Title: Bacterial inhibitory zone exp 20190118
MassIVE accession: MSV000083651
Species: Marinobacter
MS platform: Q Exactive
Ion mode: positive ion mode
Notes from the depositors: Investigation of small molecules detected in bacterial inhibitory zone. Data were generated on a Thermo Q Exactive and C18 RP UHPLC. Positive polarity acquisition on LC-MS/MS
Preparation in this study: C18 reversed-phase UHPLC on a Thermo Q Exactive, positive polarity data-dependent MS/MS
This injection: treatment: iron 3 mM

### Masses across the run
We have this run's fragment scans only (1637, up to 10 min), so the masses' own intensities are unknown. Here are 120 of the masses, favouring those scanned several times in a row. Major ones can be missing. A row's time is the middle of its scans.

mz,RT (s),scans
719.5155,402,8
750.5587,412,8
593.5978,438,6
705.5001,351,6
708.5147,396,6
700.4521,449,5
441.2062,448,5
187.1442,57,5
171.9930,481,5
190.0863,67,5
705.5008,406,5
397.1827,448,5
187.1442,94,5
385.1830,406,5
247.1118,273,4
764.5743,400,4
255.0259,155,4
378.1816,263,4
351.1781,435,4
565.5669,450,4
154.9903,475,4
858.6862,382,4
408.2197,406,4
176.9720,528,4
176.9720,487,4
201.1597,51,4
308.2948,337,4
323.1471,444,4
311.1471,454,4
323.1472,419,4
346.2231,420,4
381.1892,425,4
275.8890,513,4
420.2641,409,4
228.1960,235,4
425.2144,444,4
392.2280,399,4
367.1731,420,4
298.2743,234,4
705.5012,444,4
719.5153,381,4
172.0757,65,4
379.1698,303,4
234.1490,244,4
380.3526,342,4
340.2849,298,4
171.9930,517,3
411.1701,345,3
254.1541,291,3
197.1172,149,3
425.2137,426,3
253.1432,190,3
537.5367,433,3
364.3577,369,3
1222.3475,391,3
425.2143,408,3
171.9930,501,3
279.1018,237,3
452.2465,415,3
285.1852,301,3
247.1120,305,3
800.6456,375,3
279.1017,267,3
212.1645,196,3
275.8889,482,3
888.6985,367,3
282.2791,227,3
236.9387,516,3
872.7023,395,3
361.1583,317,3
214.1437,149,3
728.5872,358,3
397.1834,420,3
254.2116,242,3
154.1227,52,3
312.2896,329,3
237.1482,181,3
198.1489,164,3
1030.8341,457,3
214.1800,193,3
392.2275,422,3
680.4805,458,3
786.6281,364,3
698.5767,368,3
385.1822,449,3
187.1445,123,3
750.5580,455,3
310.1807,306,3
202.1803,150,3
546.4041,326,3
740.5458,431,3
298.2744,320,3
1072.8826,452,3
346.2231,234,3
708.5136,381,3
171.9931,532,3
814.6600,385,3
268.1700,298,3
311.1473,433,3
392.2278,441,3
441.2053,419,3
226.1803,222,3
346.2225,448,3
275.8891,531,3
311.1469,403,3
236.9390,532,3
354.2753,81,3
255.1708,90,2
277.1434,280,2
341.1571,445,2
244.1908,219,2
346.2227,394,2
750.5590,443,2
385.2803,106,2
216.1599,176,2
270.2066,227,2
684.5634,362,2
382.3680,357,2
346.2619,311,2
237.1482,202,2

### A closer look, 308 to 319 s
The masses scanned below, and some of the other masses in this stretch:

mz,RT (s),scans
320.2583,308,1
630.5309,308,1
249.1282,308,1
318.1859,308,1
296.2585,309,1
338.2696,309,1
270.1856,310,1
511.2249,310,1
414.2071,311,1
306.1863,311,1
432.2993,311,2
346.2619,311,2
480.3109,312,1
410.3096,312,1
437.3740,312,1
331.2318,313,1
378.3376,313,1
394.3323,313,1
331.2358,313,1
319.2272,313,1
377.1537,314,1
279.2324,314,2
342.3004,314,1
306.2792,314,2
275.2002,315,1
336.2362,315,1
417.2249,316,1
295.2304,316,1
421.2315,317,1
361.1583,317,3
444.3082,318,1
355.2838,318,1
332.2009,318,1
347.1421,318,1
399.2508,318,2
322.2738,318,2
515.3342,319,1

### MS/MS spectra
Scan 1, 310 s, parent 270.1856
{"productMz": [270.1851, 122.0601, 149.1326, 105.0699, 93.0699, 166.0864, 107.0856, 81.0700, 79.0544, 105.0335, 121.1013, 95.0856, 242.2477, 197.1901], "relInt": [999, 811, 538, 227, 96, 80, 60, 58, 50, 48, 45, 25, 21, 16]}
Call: Ion C18H24NO+, likely [M+H]+ of C18H23NO; structure open. Class: Benzene and substituted derivatives.
Peak formulas, by exact mass:
79.0544 = C6H7+
81.0700 = C6H9+
93.0699 = C7H9+
105.0335 = C7H5O+
105.0699 = C8H9+
107.0856 = C8H11+
121.1013 = C9H13+
122.0601 = C7H8NO+
149.1326 = C11H17+
270.1851 = precursor

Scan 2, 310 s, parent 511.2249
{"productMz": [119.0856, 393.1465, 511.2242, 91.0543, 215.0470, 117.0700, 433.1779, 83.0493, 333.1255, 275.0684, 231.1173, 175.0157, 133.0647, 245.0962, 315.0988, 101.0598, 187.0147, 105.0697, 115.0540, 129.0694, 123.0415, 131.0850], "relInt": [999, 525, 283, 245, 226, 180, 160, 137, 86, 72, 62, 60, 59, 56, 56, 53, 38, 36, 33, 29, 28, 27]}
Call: Ion formula probably C29H36O6P+.
Ranked candidates for C29H35O6P [M+H]+:
CC(C)(c1ccccc1)c1ccc(OP2(=O)OCC(CO)(CO)CO2)c(C(C)(C)c2ccccc2)c1 (in silico): 0.10
none of these: 0.90
Peak formulas, by exact mass:
83.0493 = C5H7O+
91.0543 = C7H7+
101.0598 = C5H9O2+
117.0700 = C9H9+
119.0856 = C9H11+
133.0647 = C9H9O+
175.0157 = C6H8O4P+
215.0470 = C9H12O4P+
231.1173 = C18H15+
245.0962 = C18H13O+
275.0684 = C11H16O6P+
315.0988 = C14H20O6P+
333.1255 = C18H22O4P+
393.1465 = C20H26O6P+
433.1779 = C23H30O6P+ (loss of C6H6)
511.2242 = precursor

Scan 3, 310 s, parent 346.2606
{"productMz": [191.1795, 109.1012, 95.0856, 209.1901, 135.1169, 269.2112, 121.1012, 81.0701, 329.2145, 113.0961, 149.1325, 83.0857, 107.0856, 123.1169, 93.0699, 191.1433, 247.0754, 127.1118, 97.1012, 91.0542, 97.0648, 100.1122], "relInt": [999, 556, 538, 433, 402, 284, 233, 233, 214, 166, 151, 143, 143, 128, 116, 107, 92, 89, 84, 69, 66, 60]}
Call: Ion formula probably C18H36NO5+. This scan alone may not settle the call.
Peak formulas, by exact mass:
81.0701 = C6H9+
83.0857 = C6H11+
91.0542 = C7H7+
93.0699 = C7H9+
95.0856 = C7H11+
97.0648 = C6H9O+
97.1012 = C7H13+
107.0856 = C8H11+
109.1012 = C8H13+
113.0961 = C7H13O+
121.1012 = C9H13+
123.1169 = C9H15+
127.1118 = C8H15O+
135.1169 = C10H15+
149.1325 = C11H17+
209.1901 = C14H25O+
269.2112 = C16H29O3+ (loss of C2H7NO2)

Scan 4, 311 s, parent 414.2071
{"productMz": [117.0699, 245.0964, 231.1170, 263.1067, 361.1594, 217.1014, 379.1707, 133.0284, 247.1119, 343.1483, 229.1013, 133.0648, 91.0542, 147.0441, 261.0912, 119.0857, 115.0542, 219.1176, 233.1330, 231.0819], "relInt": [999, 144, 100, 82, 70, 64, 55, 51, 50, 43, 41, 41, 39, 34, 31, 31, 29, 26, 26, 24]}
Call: Formula candidates: C27H28NO3+, score 0.68. The first would be C27H27NO3 as [M+H]+. If C27H28NO3+: fragments: 379.1707 C27H23O2+, 361.1594 C27H21O+, 343.1483 C27H19+, 263.1067 C18H15O2+, 247.1119 C18H15O+, 245.0964 C18H13O+, 231.1170 C18H15+, 229.1013 C18H13+, 217.1014 C17H13+, 133.0648 C9H9O+, 133.0284 C8H5O2+, 117.0699 C9H9+.

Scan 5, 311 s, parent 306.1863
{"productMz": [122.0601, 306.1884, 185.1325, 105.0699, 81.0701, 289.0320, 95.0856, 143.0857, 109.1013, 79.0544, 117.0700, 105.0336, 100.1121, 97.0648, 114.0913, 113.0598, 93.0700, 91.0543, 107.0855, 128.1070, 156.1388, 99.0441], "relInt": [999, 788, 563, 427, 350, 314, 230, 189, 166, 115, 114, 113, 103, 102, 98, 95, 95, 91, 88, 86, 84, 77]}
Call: Low-mass fragments fit 156.1388 C9H18NO+, 143.0857 C11H11+, 117.0700 C9H9+, 109.1013 C8H13+, 107.0855 C8H11+, 105.0699 C8H9+, 100.1121 C6H14N+, 95.0856 C7H11+, 93.0700 C7H9+, 91.0543 C7H7+, 81.0701 C6H9+, 79.0544 C6H7+. Formula candidates: C21H24NO+, score 0.41.

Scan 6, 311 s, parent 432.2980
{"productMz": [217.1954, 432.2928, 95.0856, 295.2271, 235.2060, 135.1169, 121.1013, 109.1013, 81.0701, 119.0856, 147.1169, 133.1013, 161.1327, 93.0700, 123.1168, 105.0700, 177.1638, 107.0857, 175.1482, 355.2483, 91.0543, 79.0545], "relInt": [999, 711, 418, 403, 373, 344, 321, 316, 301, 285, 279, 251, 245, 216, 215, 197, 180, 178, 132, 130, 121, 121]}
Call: Low-mass fragments fit 161.1327 C12H17+, 147.1169 C11H15+, 135.1169 C10H15+, 133.1013 C10H13+, 123.1168 C9H15+, 121.1013 C9H13+, 119.0856 C9H11+, 109.1013 C8H13+, 107.0857 C8H11+, 105.0700 C8H9+, 95.0856 C7H11+, 93.0700 C7H9+, 91.0543 C7H7+, 81.0701 C6H9+, 79.0545 C6H7+. Formula candidates: C22H42NO7+, score 0.23. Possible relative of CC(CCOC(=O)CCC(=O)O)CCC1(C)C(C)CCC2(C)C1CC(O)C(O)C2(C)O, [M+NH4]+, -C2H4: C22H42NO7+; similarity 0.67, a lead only.

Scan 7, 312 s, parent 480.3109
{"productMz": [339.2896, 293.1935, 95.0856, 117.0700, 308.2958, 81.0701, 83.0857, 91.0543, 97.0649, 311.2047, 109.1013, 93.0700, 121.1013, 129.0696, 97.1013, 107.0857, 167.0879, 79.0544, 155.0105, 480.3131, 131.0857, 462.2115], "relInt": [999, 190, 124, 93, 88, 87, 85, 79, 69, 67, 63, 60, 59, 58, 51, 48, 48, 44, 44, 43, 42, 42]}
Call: [M+H]+ of LPE 18:1, C23H46NO7P (rule-based lipid annotation). Double-bond position and branching are not determined.
Peak formulas, by exact mass:
79.0544 = C6H7+
81.0701 = C6H9+
83.0857 = C6H11+
91.0543 = C7H7+
93.0700 = C7H9+
95.0856 = C7H11+
97.0649 = C6H9O+
97.1013 = C7H13+
107.0857 = C8H11+
109.1013 = C8H13+
117.0700 = C9H9+
121.1013 = C9H13+
129.0696 = C10H9+
131.0857 = C10H11+
155.0105 = C3H8O5P+
308.2958 = C20H38NO+
339.2896 = C21H39O3+
480.3131 = precursor

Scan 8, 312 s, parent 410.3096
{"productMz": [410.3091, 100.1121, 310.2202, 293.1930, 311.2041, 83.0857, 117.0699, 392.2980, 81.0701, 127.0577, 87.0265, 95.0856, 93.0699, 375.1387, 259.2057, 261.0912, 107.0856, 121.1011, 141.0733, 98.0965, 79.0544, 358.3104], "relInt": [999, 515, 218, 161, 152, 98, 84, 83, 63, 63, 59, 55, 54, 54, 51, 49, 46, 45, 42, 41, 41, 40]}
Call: Losses from the precursor: H2O to 392.2980. Formula candidates: C24H44NO2S+, score 0.81. The first would be C24H43NO2S as [M+H]+. If C24H44NO2S+: fragment formulas: 392.2980 C24H42NOS+, 358.3104 C24H40NO+, 311.2041 C18H31O2S+, 310.2202 C18H32NOS+, 293.1930 C18H29OS+, 259.2057 C18H27O+, 141.0733 C8H13S+, 127.0577 C7H11S+, 121.1011 C9H13+, 117.0699 C9H9+, 107.0856 C8H11+, 100.1121 C6H14N+, 98.0965 C6H12N+, 95.0856 C7H11+, 93.0699 C7H9+, 87.0265 C4H7S+, 83.0857 C6H11+, 81.0701 C6H9+, 79.0544 C6H7+.

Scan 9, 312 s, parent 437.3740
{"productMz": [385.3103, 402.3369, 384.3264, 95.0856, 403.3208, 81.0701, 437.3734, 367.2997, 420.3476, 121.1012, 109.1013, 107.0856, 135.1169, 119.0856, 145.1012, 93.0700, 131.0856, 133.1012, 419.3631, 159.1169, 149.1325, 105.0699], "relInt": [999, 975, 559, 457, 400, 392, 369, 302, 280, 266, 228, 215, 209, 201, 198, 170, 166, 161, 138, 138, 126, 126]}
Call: Losses from the precursor: NH3 to 420.3476, H2O to 419.3631, H2O + NH3 to 402.3369. Formula candidates: C26H49N2O3+, score 0.96. The first would be C26H48N2O3 as [M+H]+. If C26H49N2O3+: assigned product ions: 420.3476 C26H46NO3+, 419.3631 C26H47N2O2+, 402.3369 C26H44NO2+, 384.3264 C26H42NO+, 159.1169 C12H15+, 149.1325 C11H17+, 145.1012 C11H13+, 135.1169 C10H15+, 133.1012 C10H13+, 131.0856 C10H11+, 121.1012 C9H13+, 119.0856 C9H11+, 109.1013 C8H13+, 107.0856 C8H11+, 105.0699 C8H9+, 95.0856 C7H11+, 93.0700 C7H9+, 81.0701 C6H9+. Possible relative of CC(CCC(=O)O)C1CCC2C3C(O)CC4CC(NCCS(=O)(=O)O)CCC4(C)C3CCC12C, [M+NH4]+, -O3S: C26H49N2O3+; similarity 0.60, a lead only.

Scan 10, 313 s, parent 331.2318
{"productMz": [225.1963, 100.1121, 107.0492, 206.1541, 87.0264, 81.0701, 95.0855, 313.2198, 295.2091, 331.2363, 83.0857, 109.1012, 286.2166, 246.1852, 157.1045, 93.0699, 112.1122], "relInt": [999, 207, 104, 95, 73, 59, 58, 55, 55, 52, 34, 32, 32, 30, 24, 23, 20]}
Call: Low-mass fragments fit 100.1121 C6H14N+, 95.0855 C7H11+, 81.0701 C6H9+.

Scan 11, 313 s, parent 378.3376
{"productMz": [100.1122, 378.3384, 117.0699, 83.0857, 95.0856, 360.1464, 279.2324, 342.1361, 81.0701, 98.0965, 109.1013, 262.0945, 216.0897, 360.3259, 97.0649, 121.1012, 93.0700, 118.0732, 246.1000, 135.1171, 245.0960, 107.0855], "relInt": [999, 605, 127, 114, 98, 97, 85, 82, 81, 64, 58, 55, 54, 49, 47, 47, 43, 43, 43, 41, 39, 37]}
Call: Ion C24H44NO2+, likely [M+H]+ of C24H43NO2; structure open.
Peak formulas, by exact mass:
81.0701 = C6H9+
83.0857 = C6H11+
93.0700 = C7H9+
95.0856 = C7H11+
97.0649 = C6H9O+
98.0965 = C6H12N+
100.1122 = C6H14N+
109.1013 = C8H13+
117.0699 = C9H9+
121.1012 = C9H13+
135.1171 = C10H15+
279.2324 = C18H31O2+ (loss of C6H13N)
360.3259 = C24H42NO+ (loss of H2O)
378.3384 = precursor

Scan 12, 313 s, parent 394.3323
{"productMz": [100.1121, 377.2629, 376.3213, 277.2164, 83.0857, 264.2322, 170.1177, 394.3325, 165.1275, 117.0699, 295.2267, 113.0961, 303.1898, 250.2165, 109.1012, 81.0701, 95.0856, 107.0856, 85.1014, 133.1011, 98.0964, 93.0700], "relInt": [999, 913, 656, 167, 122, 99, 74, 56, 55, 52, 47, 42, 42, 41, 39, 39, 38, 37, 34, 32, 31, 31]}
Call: Ion C24H44NO3+, likely [M+H]+ of C24H43NO3; structure open.
Peak formulas, by exact mass:
83.0857 = C6H11+
100.1121 = C6H14N+
113.0961 = C7H13O+
117.0699 = C9H9+
165.1275 = C11H17O+
170.1177 = C9H16NO2+
250.2165 = C16H28NO+
264.2322 = C17H30NO+
277.2164 = C18H29O2+
295.2267 = C18H31O3+ (loss of C6H13N)
376.3213 = C24H42NO2+ (loss of H2O)
394.3325 = precursor

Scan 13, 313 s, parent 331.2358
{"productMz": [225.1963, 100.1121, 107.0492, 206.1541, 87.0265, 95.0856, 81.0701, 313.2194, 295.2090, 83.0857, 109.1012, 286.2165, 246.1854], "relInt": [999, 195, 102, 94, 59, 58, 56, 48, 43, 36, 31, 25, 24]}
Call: Low-mass fragments fit 100.1121 C6H14N+, 95.0856 C7H11+, 81.0701 C6H9+.

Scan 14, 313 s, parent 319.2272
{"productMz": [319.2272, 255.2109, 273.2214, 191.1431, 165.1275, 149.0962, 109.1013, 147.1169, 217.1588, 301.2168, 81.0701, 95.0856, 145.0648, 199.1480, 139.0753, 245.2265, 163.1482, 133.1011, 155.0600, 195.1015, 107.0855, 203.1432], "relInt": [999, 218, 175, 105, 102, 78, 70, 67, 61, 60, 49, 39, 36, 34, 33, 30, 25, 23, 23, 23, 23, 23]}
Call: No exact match. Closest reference: 7-hydroxy-1,4a-dimethyl-9-oxo-7-propan-2-yl-2,3,4,4b,5,6,10,10a-octahydrophenanthrene-1-carboxylic acid, CC(C)C1(O)C=C2C(=O)CC3C(C)(C(=O)O)CCCC3(C)C2CC1 ([M+H-H2O]+ 317.2111), shifted by +2.0157 (+H2). That gives C20H31O3+. Treat the relationship as a lead only.
Peak formulas, by exact mass:
81.0701 = C6H9+
95.0856 = C7H11+
107.0855 = C8H11+
109.1013 = C8H13+
133.1011 = C10H13+
139.0753 = C8H11O2+
147.1169 = C11H15+
149.0962 = C10H13O+
163.1482 = C12H19+
165.1275 = C11H17O+
191.1431 = C13H19O+
199.1480 = C15H19+
203.1432 = C14H19O+
217.1588 = C15H21O+
245.2265 = C18H29+ (loss of C2H2O3)
255.2109 = C19H27+ (loss of CH2O2 + H2O)
273.2214 = C19H29O+ (loss of CH2O2)
301.2168 = C20H29O2+ (loss of H2O)
319.2272 = precursor

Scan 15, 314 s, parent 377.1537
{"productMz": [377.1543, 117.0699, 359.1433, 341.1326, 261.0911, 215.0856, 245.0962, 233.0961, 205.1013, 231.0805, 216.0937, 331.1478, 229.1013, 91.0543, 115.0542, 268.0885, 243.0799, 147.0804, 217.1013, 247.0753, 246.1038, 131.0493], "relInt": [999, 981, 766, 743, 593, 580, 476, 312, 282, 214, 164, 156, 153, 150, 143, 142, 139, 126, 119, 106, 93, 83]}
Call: Ion formula C27H21O2+; adduct and structure open.
Peak formulas, by exact mass:
91.0543 = C7H7+
115.0542 = C9H7+
117.0699 = C9H9+
131.0493 = C9H7O+
147.0804 = C10H11O+
205.1013 = C16H13+
215.0856 = C17H11+
216.0937 = C17H12+•
217.1013 = C17H13+
229.1013 = C18H13+
231.0805 = C17H11O+
233.0961 = C17H13O+
243.0799 = C18H11O+
245.0962 = C18H13O+
247.0753 = C17H11O2+
261.0911 = C18H13O2+
268.0885 = C20H12O+•
331.1478 = C26H19+ (loss of CH2O2)
341.1326 = C27H17+ (loss of 2 H2O)
359.1433 = C27H19O+ (loss of H2O)
377.1543 = precursor

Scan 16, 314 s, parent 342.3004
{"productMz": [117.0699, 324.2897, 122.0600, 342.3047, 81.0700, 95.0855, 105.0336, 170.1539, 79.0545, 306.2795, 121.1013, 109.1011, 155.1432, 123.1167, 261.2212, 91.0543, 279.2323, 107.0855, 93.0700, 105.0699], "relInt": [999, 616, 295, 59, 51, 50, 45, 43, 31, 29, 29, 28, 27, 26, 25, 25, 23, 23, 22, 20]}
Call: Ion C20H40NO3+, likely [M+H]+ of C20H39NO3; structure open.
Peak formulas, by exact mass:
81.0700 = C6H9+
95.0855 = C7H11+
105.0336 = C7H5O+
117.0699 = C9H9+
122.0600 = C7H8NO+
170.1539 = C10H20NO+
324.2897 = C20H38NO2+ (loss of H2O)

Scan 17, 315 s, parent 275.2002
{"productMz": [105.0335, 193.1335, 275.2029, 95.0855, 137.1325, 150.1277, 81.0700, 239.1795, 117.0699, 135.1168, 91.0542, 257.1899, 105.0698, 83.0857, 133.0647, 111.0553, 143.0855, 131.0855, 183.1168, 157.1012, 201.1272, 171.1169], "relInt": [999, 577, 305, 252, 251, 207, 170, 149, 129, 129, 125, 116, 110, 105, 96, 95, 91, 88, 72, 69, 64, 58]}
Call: Ion formula C18H27O2+; adduct and structure open.
Peak formulas, by exact mass:
81.0700 = C6H9+
83.0857 = C6H11+
91.0542 = C7H7+
95.0855 = C7H11+
105.0335 = C7H5O+
105.0698 = C8H9+
117.0699 = C9H9+
131.0855 = C10H11+
133.0647 = C9H9O+
135.1168 = C10H15+
137.1325 = C10H17+
143.0855 = C11H11+
157.1012 = C12H13+
171.1169 = C13H15+
201.1272 = C14H17O+ (loss of C4H10O)
239.1795 = C18H23+ (loss of 2 H2O)
257.1899 = C18H25O+ (loss of H2O)
275.2029 = precursor

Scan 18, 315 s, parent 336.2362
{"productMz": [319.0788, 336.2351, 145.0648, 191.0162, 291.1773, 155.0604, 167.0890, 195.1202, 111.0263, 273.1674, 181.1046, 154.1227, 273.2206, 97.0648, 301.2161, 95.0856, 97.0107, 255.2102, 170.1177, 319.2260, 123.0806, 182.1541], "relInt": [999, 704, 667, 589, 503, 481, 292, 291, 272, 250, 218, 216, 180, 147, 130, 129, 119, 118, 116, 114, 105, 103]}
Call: Losses from the precursor: C2H7N to 291.1773. Low-mass fragments fit 95.0856 C7H11+.

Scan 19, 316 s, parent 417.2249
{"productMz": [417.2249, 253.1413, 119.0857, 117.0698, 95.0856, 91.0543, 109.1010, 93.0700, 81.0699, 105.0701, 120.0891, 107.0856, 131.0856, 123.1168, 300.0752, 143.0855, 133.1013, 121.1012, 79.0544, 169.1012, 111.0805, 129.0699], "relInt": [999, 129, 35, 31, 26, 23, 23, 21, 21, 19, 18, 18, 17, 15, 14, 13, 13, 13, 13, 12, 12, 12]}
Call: Low-mass fragments fit 169.1012 C13H13+, 143.0855 C11H11+, 133.1013 C10H13+, 131.0856 C10H11+, 129.0699 C10H9+, 123.1168 C9H15+, 121.1012 C9H13+, 119.0857 C9H11+, 117.0698 C9H9+, 109.1010 C8H13+, 107.0856 C8H11+, 105.0701 C8H9+, 95.0856 C7H11+, 93.0700 C7H9+, 91.0543 C7H7+, 81.0699 C6H9+, 79.0544 C6H7+. Possible markers: 91.0543 (benzyl or tropylium).

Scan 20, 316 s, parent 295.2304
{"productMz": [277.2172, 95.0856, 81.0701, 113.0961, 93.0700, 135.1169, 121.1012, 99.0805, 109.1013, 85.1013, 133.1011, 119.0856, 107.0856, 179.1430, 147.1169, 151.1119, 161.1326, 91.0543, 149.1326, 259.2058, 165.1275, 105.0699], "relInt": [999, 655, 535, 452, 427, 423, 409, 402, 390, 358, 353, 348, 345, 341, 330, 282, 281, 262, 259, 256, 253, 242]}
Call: Low-mass fragments fit 95.0856 C7H11+, 93.0700 C7H9+, 91.0543 C7H7+, 85.1013 C6H13+, 81.0701 C6H9+. Possible markers: 91.0543 (benzyl or tropylium).

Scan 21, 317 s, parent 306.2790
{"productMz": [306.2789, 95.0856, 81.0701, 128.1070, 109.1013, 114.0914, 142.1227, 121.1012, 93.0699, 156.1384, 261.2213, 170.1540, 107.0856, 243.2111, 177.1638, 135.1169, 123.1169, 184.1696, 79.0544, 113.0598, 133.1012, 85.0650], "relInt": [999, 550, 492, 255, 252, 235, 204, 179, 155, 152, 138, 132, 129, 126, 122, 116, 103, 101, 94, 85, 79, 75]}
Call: Elutes with scan 16, and together they fit one molecule, C20H39NO3, as [M+H]+ there and [M+H-2H2O]+ here. From this scan alone: Tentatively the lipid FA 18:3 amide of dimethylamine (C20H35NO, [M+H]+).
Peak formulas, by exact mass:
79.0544 = C6H7+
81.0701 = C6H9+
85.0650 = C5H9O+
93.0699 = C7H9+
95.0856 = C7H11+
107.0856 = C8H11+
109.1013 = C8H13+
114.0914 = C6H12NO+
121.1012 = C9H13+
123.1169 = C9H15+
128.1070 = C7H14NO+
133.1012 = C10H13+
135.1169 = C10H15+
142.1227 = C8H16NO+
156.1384 = C9H18NO+
170.1540 = C10H20NO+
177.1638 = C13H21+
184.1696 = C11H22NO+
243.2111 = C18H27+
261.2213 = C18H29O+ (loss of C2H7N)
306.2789 = precursor

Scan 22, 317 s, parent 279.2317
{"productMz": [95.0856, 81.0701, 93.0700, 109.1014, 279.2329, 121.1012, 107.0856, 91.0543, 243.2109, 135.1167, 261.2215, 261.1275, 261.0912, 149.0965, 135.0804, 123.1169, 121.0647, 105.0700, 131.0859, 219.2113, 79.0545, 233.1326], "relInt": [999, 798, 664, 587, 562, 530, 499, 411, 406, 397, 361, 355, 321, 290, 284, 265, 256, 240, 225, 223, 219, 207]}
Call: Ion formula C18H31O2+; adduct and structure open. Class: Fatty Acyls. This scan alone may not settle the call.
Peak formulas, by exact mass:
79.0545 = C6H7+
81.0701 = C6H9+
91.0543 = C7H7+
93.0700 = C7H9+
95.0856 = C7H11+
105.0700 = C8H9+
107.0856 = C8H11+
109.1014 = C8H13+
121.0647 = C8H9O+
121.1012 = C9H13+
123.1169 = C9H15+
131.0859 = C10H11+
135.0804 = C9H11O+
135.1167 = C10H15+
149.0965 = C10H13O+
219.2113 = C16H27+ (loss of C2H4O2)
243.2109 = C18H27+ (loss of 2 H2O)
261.2215 = C18H29O+ (loss of H2O)
279.2329 = precursor

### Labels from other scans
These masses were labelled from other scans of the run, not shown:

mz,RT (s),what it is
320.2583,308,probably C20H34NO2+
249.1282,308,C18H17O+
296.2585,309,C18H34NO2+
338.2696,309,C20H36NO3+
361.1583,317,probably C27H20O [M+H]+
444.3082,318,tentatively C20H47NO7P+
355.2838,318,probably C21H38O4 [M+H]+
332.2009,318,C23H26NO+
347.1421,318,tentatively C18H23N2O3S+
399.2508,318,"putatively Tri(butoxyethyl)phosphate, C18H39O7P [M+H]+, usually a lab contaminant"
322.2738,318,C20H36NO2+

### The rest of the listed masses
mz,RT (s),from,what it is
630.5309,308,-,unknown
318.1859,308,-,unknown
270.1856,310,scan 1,probably C18H23NO [M+H]+
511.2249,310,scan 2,tentatively C29H36O6P+
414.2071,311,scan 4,unknown
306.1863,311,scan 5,unknown
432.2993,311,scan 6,unknown
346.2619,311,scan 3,tentatively C18H36NO5+
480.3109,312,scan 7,"LPE 18:1, C23H46NO7P [M+H]+"
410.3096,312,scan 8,unknown
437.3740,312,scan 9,unknown
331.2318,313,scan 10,unknown
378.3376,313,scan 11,probably C24H43NO2 [M+H]+
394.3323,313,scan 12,probably C24H43NO3 [M+H]+
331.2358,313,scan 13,unknown
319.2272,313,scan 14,C20H31O3+
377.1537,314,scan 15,C27H21O2+
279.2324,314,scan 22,probably C18H31O2+
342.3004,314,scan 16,probably C20H39NO3 [M+H]+
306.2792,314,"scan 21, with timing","tentatively FA 18:3 amide of dimethylamine, C20H35NO [M+H]+, though it may just be [M+H-2H2O]+ of the molecule that gives 342.3004 (C20H39NO3)"
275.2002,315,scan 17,C18H27O2+
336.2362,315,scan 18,unknown
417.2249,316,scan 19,unknown
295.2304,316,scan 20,unknown
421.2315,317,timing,"probably [M+Na]+ of the molecule that gives 399.2508 (putatively Tri(butoxyethyl)phosphate), usually a lab contaminant"
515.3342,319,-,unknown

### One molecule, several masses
- At 318 s, 2 masses probably come from one molecule, putatively Tri(butoxyethyl)phosphate (C18H39O7P), usually a lab contaminant: 399.2508 [M+H]+ and 421.2315 [M+Na]+.